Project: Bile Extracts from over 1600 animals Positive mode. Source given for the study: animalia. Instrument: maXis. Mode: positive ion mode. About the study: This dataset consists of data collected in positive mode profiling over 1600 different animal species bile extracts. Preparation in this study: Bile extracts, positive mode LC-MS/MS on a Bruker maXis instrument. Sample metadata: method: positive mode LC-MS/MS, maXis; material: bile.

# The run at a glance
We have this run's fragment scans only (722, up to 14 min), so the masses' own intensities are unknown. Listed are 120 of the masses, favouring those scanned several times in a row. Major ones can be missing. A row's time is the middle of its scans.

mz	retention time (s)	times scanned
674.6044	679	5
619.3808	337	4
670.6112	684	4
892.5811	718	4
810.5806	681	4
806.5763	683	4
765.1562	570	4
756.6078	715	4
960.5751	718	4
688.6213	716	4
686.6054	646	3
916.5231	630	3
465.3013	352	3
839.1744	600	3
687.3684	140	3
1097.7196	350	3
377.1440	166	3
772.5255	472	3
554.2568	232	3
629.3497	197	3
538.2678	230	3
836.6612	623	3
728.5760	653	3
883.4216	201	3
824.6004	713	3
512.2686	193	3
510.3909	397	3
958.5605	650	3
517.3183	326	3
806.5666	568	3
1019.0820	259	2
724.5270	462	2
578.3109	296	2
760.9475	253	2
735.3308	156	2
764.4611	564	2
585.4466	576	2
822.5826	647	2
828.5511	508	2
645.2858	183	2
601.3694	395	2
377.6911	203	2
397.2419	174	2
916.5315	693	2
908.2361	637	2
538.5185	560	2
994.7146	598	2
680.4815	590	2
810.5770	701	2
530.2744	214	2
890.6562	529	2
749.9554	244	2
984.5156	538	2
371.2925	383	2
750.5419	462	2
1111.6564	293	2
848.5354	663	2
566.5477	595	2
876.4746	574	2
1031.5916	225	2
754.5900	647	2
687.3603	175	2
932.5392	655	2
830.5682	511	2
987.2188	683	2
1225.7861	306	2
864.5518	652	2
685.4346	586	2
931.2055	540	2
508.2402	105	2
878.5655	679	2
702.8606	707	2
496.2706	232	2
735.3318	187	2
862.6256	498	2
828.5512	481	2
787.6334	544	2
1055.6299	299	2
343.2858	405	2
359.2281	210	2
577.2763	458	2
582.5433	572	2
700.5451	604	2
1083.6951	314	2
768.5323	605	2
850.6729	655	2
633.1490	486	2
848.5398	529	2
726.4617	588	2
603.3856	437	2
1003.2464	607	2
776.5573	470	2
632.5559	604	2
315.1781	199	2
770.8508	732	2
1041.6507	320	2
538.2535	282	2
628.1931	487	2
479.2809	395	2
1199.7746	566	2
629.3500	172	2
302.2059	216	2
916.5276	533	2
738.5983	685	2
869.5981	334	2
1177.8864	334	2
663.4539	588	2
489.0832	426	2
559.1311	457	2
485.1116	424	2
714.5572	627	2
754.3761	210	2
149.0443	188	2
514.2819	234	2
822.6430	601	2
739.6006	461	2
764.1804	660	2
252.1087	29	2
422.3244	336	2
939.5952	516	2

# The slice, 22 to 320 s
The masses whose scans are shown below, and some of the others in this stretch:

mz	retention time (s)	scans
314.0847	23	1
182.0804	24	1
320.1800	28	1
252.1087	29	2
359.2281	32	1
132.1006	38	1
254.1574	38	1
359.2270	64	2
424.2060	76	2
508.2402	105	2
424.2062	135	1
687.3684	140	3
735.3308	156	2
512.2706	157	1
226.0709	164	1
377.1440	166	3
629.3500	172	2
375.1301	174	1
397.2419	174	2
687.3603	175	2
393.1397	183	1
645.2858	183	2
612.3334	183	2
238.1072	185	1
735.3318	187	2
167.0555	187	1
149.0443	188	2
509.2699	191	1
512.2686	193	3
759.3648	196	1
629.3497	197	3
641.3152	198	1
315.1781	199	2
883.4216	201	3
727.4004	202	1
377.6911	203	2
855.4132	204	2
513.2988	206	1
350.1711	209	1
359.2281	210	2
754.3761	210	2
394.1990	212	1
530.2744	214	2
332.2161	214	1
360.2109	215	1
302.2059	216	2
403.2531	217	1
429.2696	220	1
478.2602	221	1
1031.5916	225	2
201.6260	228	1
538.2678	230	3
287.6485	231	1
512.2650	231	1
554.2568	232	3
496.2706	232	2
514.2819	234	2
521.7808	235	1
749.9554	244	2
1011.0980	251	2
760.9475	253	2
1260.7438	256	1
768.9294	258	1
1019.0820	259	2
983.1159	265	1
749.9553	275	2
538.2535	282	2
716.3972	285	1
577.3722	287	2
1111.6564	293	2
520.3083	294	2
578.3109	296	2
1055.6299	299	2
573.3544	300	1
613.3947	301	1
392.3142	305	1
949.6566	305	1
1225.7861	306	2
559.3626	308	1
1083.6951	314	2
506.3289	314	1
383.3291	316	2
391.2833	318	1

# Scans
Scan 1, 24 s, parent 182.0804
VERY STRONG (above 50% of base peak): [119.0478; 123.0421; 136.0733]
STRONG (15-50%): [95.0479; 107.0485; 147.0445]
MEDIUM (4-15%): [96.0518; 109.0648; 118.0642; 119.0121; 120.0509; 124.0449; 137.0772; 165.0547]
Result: The ion is C9H12NO3+. Confidence 1.00. Class: Carboxylic acids and derivatives.
Fragment ions: 165.0547 C9H9O3+ loss of NH3; 147.0445 C9H7O2+ loss of H2O + NH3; 119.0478 C8H7O+ loss of CH5NO2; 118.0642 C8H8N+ loss of CH2O2 + H2O; 109.0648 C7H9O+ loss of C2H3NO2; 107.0485 C7H7O+ loss of C2H5NO2; 95.0479 C6H7O+ loss of C3H5NO2

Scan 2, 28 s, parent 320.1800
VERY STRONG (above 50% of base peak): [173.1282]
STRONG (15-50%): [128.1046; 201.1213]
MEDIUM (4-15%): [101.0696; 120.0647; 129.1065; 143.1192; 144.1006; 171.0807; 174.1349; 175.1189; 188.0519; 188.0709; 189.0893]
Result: Low-mass fragments fit 120.0647 C4H10NO3+, 101.0696 C4H9N2O+. Formula candidates: C13H26N3O6+ 0.10.

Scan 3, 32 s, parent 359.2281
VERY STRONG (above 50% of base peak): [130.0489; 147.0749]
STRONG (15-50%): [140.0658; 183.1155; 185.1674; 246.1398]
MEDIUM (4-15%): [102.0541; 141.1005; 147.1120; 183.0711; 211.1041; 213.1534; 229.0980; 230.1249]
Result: Ion formula probably C16H31N4O5+. Confidence 0.54.
Fragment ions: 211.1041 C5H15N4O5+; 183.1155 C14H15+; 147.1120 C6H15N2O2+; 147.0749 C5H11N2O3+; 141.1005 C7H13N2O+; 130.0489 C5H8NO3+; 102.0541 C4H8NO2+
Ranked candidates for C16H30N4O5 [M+H]+: 21% Leu-Val-Gln, CC(C)CC(N)C(=O)NC(C(=O)NC(CCC(N)=O)C(=O)O)C(C)C; 8% Val-Leu-Gln, CC(C)CC(NC(=O)C(N)C(C)C)C(=O)NC(CCC(N)=O)C(=O)O; 7% Ile-Val-Gln, CCC(C)C(N)C(=O)NC(C(=O)NC(CCC(N)=O)C(=O)O)C(C)C; 64% none of these

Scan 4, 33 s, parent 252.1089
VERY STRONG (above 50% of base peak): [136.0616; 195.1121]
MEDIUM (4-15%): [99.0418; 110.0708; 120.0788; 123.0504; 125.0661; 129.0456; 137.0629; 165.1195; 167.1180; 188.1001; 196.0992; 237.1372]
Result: Tentatively Deoxyadenosine, Nc1ncnc2c1ncn2C1CC(O)C(CO)O1 or a related isomer (C10H13N5O3, [M+H]+). Confidence 0.64.
Fragment ions: 136.0616 C5H6N5+; 129.0456 C8H5N2+; 110.0708 C5H8N3+
Ranked candidates for C10H13N5O3 [M+H]+: 39% Deoxyadenosine, Nc1ncnc2c1ncn2C1CC(O)C(CO)O1; 6% 5'-deoxyadenosine, CC1OC(n2cnc3c(N)ncnc32)C(O)C1O; 5% cordycepin, Nc1ncnc2c1ncn2C1OC(CO)CC1O; 50% none of these

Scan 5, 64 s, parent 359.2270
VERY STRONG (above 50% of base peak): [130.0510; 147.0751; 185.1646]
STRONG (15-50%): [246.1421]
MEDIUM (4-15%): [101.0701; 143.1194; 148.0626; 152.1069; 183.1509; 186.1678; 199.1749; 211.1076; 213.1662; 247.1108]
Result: Ion formula probably C16H31N4O5+. Confidence 0.52.
Fragment ions: 246.1421 C10H20N3O4+; 211.1076 C10H15N2O3+; 185.1646 C10H21N2O+; 152.1069 C9H14NO+; 147.0751 C5H11N2O3+; 130.0510 C5H8NO3+; 101.0701 C4H9N2O+
Ranked candidates for C16H30N4O5 [M+H]+: 19% Leu-Val-Gln, CC(C)CC(N)C(=O)NC(C(=O)NC(CCC(N)=O)C(=O)O)C(C)C; 11% Val-Ile-Gln, CCC(C)C(NC(=O)C(N)C(C)C)C(=O)NC(CCC(N)=O)C(=O)O; 6% Ile-Val-Gln, CCC(C)C(N)C(=O)NC(C(=O)NC(CCC(N)=O)C(=O)O)C(C)C; 5% Val-Leu-Gln, CC(C)CC(NC(=O)C(N)C(C)C)C(=O)NC(CCC(N)=O)C(=O)O; 59% none of these

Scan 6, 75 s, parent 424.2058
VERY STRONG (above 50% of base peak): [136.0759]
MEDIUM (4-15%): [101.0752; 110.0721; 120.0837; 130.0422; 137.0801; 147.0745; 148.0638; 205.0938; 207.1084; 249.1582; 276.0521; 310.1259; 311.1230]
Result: Likely formula C20H29N3O7 ([M+H]+, ion C20H30N3O7+). Confidence 0.83.
Fragment ions: 311.1230 C14H19N2O6+; 310.1259 C15H20NO6+; 249.1582 C14H21N2O2+; 147.0745 C5H11N2O3+; 136.0759 C8H10NO+
Ranked candidates for C20H29N3O7 [M+H]+: 13% Tyr-Leu-Glu, CC(C)CC(NC(=O)C(N)Cc1ccc(O)cc1)C(=O)NC(CCC(=O)O)C(=O)O; 7% Leu-Tyr-Glu, CC(C)CC(N)C(=O)NC(Cc1ccc(O)cc1)C(=O)NC(CCC(=O)O)C(=O)O; 5% Tyr-Glu-Leu, CC(C)CC(NC(=O)C(CCC(=O)O)NC(=O)C(N)Cc1ccc(O)cc1)C(=O)O; 4% Tyr-Ile-Glu, CCC(C)C(NC(=O)C(N)Cc1ccc(O)cc1)C(=O)NC(CCC(=O)O)C(=O)O; 4% Ile-Tyr-Glu, CCC(C)C(N)C(=O)NC(Cc1ccc(O)cc1)C(=O)NC(CCC(=O)O)C(=O)O; 67% none of these

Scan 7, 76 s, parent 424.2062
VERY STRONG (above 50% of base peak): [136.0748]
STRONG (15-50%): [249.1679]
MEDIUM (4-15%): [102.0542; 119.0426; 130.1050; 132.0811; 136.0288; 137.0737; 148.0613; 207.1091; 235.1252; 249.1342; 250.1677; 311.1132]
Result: Likely formula C20H29N3O7 ([M+H]+, ion C20H30N3O7+). This scan alone may not settle the call. Confidence 0.77.
Fragment ions: 311.1132 C15H19O7+; 249.1679 C12H25O5+; 249.1342 C11H21O6+; 148.0613 C5H10NO4+; 136.0748 C8H10NO+; 132.0811 C9H10N+; 102.0542 C4H8NO2+
Ranked candidates for C20H29N3O7 [M+H]+: 9% Tyr-Leu-Glu, CC(C)CC(NC(=O)C(N)Cc1ccc(O)cc1)C(=O)NC(CCC(=O)O)C(=O)O; 5% Leu-Tyr-Glu, CC(C)CC(N)C(=O)NC(Cc1ccc(O)cc1)C(=O)NC(CCC(=O)O)C(=O)O; 4% Tyr-Glu-Leu, CC(C)CC(NC(=O)C(CCC(=O)O)NC(=O)C(N)Cc1ccc(O)cc1)C(=O)O; 3% Tyr-Ile-Glu, CCC(C)C(NC(=O)C(N)Cc1ccc(O)cc1)C(=O)NC(CCC(=O)O)C(=O)O; 3% Ile-Tyr-Glu, CCC(C)C(N)C(=O)NC(Cc1ccc(O)cc1)C(=O)NC(CCC(=O)O)C(=O)O; 76% none of these

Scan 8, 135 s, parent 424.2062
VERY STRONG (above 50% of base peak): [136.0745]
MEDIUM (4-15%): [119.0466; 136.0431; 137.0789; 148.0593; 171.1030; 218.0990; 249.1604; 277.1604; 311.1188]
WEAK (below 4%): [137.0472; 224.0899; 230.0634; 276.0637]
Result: Likely formula C20H29N3O7 ([M+H]+, ion C20H30N3O7+). Confidence 0.93.
Fragment ions: 249.1604 C14H21N2O2+; 148.0593 C5H10NO4+; 136.0745 C8H10NO+
Ranked candidates for C20H29N3O7 [M+H]+: 49% Tyr-Leu-Glu, CC(C)CC(NC(=O)C(N)Cc1ccc(O)cc1)C(=O)NC(CCC(=O)O)C(=O)O; 5% Tyr-Ile-Glu, CCC(C)C(NC(=O)C(N)Cc1ccc(O)cc1)C(=O)NC(CCC(=O)O)C(=O)O; 46% none of these

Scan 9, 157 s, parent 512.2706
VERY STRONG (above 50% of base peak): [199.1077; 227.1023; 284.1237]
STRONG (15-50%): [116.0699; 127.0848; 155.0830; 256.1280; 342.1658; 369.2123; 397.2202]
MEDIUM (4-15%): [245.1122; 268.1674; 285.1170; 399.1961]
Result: Likely formula C23H37N5O8 ([M+H]+, ion C23H38N5O8+). Confidence 0.92. Class: Polypeptides.
Fragment ions: 369.2123 C17H29N4O5+; 285.1170 C11H17N4O5+; 284.1237 C12H18N3O5+; 256.1280 C11H18N3O4+; 245.1122 C10H17N2O5+; 227.1023 C10H15N2O4+; 199.1077 C9H15N2O3+; 116.0699 C5H10NO2+

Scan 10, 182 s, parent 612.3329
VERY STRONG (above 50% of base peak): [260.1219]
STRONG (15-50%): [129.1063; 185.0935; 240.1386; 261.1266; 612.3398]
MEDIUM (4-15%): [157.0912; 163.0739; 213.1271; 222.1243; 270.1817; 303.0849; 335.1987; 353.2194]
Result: Ion formula probably C30H47N5NaO7+. This ion alone may not settle the call. Confidence 0.87.
Fragment ions: 612.3398 precursor; 240.1386 C16H18NO+; 213.1271 C15H17O+; 185.0935 C11H14NaO+

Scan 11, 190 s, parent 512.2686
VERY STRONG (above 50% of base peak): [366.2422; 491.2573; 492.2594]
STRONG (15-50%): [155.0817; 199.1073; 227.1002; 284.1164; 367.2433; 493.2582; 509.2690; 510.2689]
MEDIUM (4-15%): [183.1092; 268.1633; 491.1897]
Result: Ion formula probably C26H42NO7S+. This scan alone may not settle the call. Much of the strong signal is not assigned to this ion.

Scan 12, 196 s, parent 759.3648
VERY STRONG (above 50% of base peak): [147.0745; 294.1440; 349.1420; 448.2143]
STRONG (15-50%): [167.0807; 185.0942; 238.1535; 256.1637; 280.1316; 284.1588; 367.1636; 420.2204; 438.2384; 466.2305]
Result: Low-mass fragments fit 147.0745 C5H11N2O3+.

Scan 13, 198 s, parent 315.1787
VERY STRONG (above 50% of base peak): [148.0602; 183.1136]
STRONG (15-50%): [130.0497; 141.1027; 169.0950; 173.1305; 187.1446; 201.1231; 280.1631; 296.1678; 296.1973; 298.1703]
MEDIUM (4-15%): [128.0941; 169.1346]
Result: Ion formula probably C16H27O6+. This ion alone may not settle the call. Much of the strong signal is not assigned to this ion.

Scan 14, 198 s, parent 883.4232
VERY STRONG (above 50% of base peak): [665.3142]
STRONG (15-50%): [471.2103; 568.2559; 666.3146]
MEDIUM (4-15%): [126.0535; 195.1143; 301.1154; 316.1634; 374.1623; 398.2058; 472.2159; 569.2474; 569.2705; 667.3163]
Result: Ion formula probably C36H73N2O18P2+. This ion alone may not settle the call. Confidence 0.58.
Fragment ions: 568.2559 C24H42NO14+; 398.2058 C20H33NO5P+; 195.1143 C8H20O3P+; 126.0535 C6H8NO2+

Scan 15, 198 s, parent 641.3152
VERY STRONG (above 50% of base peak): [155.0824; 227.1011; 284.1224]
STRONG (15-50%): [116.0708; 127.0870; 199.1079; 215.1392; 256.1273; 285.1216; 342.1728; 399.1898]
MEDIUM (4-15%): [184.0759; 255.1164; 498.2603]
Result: Low-mass fragments fit 116.0708 C5H10NO2+.

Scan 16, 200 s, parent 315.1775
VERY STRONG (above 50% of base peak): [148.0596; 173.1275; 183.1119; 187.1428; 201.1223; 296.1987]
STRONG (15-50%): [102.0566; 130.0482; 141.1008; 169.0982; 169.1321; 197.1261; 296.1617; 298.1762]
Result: No confident match or formula.

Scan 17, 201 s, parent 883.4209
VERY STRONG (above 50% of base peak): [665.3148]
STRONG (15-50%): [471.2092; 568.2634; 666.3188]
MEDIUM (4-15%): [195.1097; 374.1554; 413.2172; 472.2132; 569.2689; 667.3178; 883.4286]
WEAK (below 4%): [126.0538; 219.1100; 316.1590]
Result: Tentatively the lipid LPC 10:1;O2 (C18H36NO9P, [2M+H]+). This ion alone may not settle the call. Confidence 0.57.

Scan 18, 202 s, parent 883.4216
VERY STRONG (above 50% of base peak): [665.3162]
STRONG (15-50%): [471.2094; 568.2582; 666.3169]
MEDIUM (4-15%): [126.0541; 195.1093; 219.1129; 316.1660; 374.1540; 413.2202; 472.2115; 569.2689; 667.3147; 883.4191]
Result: Tentatively the lipid LPC 10:1;O2 (C18H36NO9P, [2M+H]+). This ion alone may not settle the call. Confidence 0.60.
Fragment ions: 126.0541 C6H8NO2+

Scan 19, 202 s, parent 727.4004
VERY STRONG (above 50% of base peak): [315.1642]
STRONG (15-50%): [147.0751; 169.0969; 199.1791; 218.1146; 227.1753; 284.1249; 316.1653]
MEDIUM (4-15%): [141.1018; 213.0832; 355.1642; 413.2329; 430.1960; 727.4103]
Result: Low-mass fragments fit 147.0751 C5H11N2O3+. Formula candidates: C32H55N8O11+ 0.13.

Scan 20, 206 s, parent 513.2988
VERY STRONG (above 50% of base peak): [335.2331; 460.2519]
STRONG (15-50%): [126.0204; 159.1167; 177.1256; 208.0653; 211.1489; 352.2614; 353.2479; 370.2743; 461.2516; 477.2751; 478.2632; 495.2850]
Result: The ion is C26H45N2O6S+. Confidence 0.96. Class: Steroids and steroid derivatives.
Fragment ions: 495.2850 C26H43N2O5S+ loss of H2O; 478.2632 C26H40NO5S+ loss of H2O + NH3; 477.2751 C26H41N2O4S+ loss of 2 H2O; 460.2519 C26H38NO4S+ loss of 2 H2O + NH3; 352.2614 C24H34NO+; 177.1256 C12H17O+; 159.1167 C12H15+; 126.0204 C2H8NO3S+

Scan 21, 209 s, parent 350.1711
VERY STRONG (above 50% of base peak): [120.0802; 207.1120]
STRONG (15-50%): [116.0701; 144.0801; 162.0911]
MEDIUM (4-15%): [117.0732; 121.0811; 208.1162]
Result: Tentatively Ser-Phe-Pro, NC(CO)C(=O)NC(Cc1ccccc1)C(=O)N1CCCC1C(=O)O or a related isomer (C17H23N3O5, [M+H]+). Confidence 0.51.
Fragment ions: 207.1120 C11H15N2O2+; 162.0911 C10H12NO+; 144.0801 C10H10N+; 120.0802 C8H10N+; 116.0701 C5H10NO2+
Ranked candidates for C17H23N3O5 [M+H]+: 34% Ser-Phe-Pro, NC(CO)C(=O)NC(Cc1ccccc1)C(=O)N1CCCC1C(=O)O; 4% Phe-Ser-Pro, NC(Cc1ccccc1)C(=O)NC(CO)C(=O)N1CCCC1C(=O)O; 62% none of these

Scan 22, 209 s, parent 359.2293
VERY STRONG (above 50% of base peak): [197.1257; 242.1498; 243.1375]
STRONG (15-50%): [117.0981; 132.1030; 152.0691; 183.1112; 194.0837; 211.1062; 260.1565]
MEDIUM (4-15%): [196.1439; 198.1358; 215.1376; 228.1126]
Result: Low-mass fragments fit 132.1030 C6H14NO2+.

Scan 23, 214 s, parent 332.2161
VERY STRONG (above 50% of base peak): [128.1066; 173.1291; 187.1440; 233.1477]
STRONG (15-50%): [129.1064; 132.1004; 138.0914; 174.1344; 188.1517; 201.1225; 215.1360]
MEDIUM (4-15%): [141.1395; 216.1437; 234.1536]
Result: Likely formula C15H29N3O5 ([M+H]+, ion C15H30N3O5+). Confidence 0.92.
Fragment ions: 233.1477 C10H21N2O4+ loss of C5H9NO; 201.1225 C9H17N2O3+; 187.1440 C9H19N2O2+; 173.1291 C8H17N2O2+; 141.1395 C8H17N2+; 138.0914 C8H12NO+; 132.1004 C6H14NO2+; 128.1066 C7H14NO+
Ranked candidates for C15H29N3O5 [M+H]+: 8% Val-Thr-Ile, CCC(C)C(NC(=O)C(NC(=O)C(N)C(C)C)C(C)O)C(=O)O; 6% Val-Thr-Leu, CC(C)CC(NC(=O)C(NC(=O)C(N)C(C)C)C(C)O)C(=O)O; 86% none of these

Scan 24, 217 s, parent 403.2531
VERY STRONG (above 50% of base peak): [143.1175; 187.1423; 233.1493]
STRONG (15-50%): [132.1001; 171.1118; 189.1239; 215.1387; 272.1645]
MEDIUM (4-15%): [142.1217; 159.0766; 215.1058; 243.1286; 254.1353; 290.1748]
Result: No confident match or formula.

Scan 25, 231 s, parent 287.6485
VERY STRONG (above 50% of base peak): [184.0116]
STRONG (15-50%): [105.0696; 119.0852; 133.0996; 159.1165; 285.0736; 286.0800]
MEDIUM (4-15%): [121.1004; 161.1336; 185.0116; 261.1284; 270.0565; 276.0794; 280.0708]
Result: Unknown.

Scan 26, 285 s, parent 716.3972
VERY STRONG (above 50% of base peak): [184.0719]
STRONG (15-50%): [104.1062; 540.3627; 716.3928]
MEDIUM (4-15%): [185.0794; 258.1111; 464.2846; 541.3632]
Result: Mass differences fit C6H8O6 to 540.3627. Low-mass fragments fit 104.1062 C5H14NO+.

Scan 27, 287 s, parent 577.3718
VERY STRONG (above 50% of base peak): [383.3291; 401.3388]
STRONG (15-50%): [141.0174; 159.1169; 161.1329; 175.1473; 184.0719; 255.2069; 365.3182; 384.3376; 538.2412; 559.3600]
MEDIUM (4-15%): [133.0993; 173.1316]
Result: Mass differences fit H2O to 559.3600, C6H8O6 to 401.3388. Low-mass fragments fit 161.1329 C12H17+, 159.1169 C12H15+. Formula candidates: C34H49N4O4+ 0.15.

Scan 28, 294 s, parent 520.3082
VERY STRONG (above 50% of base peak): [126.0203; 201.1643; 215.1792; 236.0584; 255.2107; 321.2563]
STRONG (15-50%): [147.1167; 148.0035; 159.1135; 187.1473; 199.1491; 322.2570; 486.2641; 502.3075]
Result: Ion formula probably C29H46NO5S+. Confidence 0.76.
Fragment ions: 486.2641 C28H40NO4S+; 321.2563 C24H33+; 255.2107 C19H27+; 236.0584 C8H14NO5S+; 215.1792 C16H23+; 201.1643 C15H21+; 187.1473 C14H19+; 147.1167 C11H15+; 126.0203 C2H8NO3S+

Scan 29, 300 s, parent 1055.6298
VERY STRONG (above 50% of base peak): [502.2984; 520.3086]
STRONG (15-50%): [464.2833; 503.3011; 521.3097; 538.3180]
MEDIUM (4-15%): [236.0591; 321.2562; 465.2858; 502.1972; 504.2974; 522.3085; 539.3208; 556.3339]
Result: Ion formula probably C54H98NaO14P2+. This ion alone may not settle the call. Much of the strong signal is not assigned to this ion.

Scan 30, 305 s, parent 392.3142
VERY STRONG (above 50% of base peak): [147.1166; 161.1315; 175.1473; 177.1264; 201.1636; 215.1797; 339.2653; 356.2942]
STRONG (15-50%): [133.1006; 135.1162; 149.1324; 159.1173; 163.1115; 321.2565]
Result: The ion is C24H42NO3+. Confidence 1.00. Class: Steroids and steroid derivatives.
Fragment ions: 356.2942 C24H38NO+ loss of 2 H2O; 339.2653 C24H35O+ loss of 2 H2O + NH3; 321.2565 C24H33+; 215.1797 C16H23+; 201.1636 C15H21+; 177.1264 C12H17O+; 175.1473 C13H19+; 163.1115 C11H15O+; 161.1315 C12H17+; 159.1173 C12H15+; 149.1324 C11H17+; 147.1166 C11H15+; 135.1162 C10H15+; 133.1006 C10H13+

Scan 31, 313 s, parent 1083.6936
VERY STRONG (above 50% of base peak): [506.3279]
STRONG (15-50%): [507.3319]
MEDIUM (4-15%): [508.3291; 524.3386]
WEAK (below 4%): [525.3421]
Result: The ion is C58H103N2O12S2+. Confidence 0.94.

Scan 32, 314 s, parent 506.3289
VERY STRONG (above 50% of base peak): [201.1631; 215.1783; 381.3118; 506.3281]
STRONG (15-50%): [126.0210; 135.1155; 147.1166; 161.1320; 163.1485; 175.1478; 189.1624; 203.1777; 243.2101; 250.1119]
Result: Level 3: related to the [M+H-2H2O]+ ion of Taurodeoxycholic acid, CC(CCC(=O)NCCS(=O)(=O)O)C1CCC2C3CCC4CC(O)CCC4(C)C3CC(O)C12C, with +C3H6 (+42.0470 Da). Ion formula C29H48NO4S+. The scaffold is a hypothesis.
Fragment ions: 506.3281 precursor; 381.3118 C27H41O+; 250.1119 C10H20NO4S+; 243.2101 C18H27+; 215.1783 C16H23+; 203.1777 C15H23+; 201.1631 C15H21+; 189.1624 C14H21+; 175.1478 C13H19+; 163.1485 C12H19+; 161.1320 C12H17+; 147.1166 C11H15+; 135.1155 C10H15+; 126.0210 C2H8NO3S+

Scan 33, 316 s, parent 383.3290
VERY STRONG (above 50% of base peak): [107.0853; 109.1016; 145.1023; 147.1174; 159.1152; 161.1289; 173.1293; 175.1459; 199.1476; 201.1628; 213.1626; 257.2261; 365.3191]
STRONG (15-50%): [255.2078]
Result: The ion is C27H43O+. Confidence 1.00.
Fragment ions: 365.3191 C27H41+ loss of H2O; 257.2261 C19H29+; 255.2078 C19H27+; 213.1626 C16H21+; 201.1628 C15H21+; 199.1476 C15H19+; 159.1152 C12H15+; 147.1174 C11H15+; 109.1016 C8H13+; 107.0853 C8H11+

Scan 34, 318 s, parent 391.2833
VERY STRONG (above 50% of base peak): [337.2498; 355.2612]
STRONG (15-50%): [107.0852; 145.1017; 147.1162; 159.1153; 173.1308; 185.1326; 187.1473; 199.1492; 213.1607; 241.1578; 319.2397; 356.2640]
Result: Likely formula C24H38O4 ([M+H]+, ion C24H39O4+). Confidence 0.78. Class: Steroids and steroid derivatives.
Fragment ions: 355.2612 C24H35O2+ loss of 2 H2O; 337.2498 C24H33O+ loss of 3 H2O; 319.2397 C24H31+; 199.1492 C15H19+; 187.1473 C14H19+; 185.1326 C14H17+; 173.1308 C13H17+; 159.1153 C12H15+; 147.1162 C11H15+; 145.1017 C11H13+; 107.0852 C8H11+
Ranked candidates: 16% CC(CCC(=O)O)C1CCC2C3CC(=O)C4CC(O)CCC4(C)C3CCC12C as [M+H]+; 6% 3beta,7beta-Dihydroxychol-5-en-24-oic Acid, CC(CCC(=O)O)C1CCC2C3C(O)C=C4CC(O)CCC4(C)C3CCC12C as [M+H]+; 4% Muricholic acid, CC(CCC(=O)O)C1CCC2C3C(O)C(O)C4CC(O)CCC4(C)C3CCC12C as [M+H-H2O]+; 4% 12alpha-hydroxy-3-oxo-5beta-cholan-24-oate, CC(CCC(=O)O)C1CCC2C3CCC4CC(=O)CCC4(C)C3CC(O)C12C as [M+H]+; 70% none of these

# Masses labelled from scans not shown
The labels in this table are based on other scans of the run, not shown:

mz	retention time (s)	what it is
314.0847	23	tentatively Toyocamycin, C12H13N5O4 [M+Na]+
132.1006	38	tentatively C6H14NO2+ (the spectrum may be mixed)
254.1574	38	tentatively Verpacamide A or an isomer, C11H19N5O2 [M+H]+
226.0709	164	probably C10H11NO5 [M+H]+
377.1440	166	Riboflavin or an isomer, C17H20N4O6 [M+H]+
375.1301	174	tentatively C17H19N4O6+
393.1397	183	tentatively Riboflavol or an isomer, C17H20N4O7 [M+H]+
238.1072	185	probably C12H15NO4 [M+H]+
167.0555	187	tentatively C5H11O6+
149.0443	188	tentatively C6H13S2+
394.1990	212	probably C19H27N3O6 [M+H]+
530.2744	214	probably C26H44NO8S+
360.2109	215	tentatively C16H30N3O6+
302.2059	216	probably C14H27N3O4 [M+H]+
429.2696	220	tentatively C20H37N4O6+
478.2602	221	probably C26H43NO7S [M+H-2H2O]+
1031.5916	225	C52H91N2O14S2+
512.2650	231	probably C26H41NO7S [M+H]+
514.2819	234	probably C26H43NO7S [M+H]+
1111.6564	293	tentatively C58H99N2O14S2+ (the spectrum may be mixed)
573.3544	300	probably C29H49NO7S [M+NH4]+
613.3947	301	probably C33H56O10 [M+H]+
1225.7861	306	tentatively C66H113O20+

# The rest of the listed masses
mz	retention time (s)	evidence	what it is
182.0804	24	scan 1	C9H12NO3+
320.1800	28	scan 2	not assigned
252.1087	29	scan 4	tentatively Deoxyadenosine or an isomer, C10H13N5O3 [M+H]+
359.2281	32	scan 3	tentatively C16H31N4O5+
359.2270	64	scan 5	tentatively C16H31N4O5+
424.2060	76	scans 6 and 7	probably C20H29N3O7 [M+H]+
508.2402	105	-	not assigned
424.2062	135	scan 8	probably C20H29N3O7 [M+H]+
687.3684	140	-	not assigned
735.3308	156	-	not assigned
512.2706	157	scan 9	probably C23H37N5O8 [M+H]+
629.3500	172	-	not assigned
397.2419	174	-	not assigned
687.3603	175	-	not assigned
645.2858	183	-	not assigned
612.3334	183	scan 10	tentatively C30H47N5NaO7+
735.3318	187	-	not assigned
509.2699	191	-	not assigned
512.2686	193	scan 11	tentatively C26H42NO7S+ (the spectrum may be mixed)
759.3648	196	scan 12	not assigned
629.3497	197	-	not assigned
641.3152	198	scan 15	not assigned
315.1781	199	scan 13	tentatively C16H27O6+ (the spectrum may be mixed)
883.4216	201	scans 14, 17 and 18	tentatively LPC 10:1;O2, C18H36NO9P [2M+H]+
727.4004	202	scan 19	not assigned
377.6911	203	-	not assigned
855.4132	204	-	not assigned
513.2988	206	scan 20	C26H45N2O6S+
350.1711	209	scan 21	tentatively Ser-Phe-Pro or an isomer, C17H23N3O5 [M+H]+
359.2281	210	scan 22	not assigned
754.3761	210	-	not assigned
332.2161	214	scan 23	probably C15H29N3O5 [M+H]+
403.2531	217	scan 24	not assigned
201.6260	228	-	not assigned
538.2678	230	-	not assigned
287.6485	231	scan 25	not assigned
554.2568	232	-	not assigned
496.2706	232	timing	probably [M+H-H2O]+ of the molecule that gives 514.2819 (C26H43NO7S)
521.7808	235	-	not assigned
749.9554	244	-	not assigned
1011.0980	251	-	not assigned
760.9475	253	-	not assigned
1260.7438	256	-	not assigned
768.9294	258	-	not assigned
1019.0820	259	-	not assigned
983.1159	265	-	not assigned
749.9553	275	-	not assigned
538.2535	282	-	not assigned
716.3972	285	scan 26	not assigned
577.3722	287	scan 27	not assigned
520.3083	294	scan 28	tentatively C29H46NO5S+
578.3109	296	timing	probably [M+Na]+ of the molecule that gives 573.3544 (C29H49NO7S)
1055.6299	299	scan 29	tentatively C54H98NaO14P2+ (the spectrum may be mixed)
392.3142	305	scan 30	C24H42NO3+
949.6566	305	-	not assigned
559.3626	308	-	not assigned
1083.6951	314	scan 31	C58H103N2O12S2+
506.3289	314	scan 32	C29H48NO4S+
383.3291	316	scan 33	C27H43O+
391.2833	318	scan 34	probably C24H38O4 [M+H]+

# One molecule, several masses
- At 234 s, 2 masses probably come from one molecule, C26H43NO7S: 514.2819 [M+H]+ and 496.2706 [M+H-H2O]+.
- At 300 s, 2 masses probably come from one molecule, C29H49NO7S: 573.3544 [M+NH4]+ and 578.3109 [M+Na]+.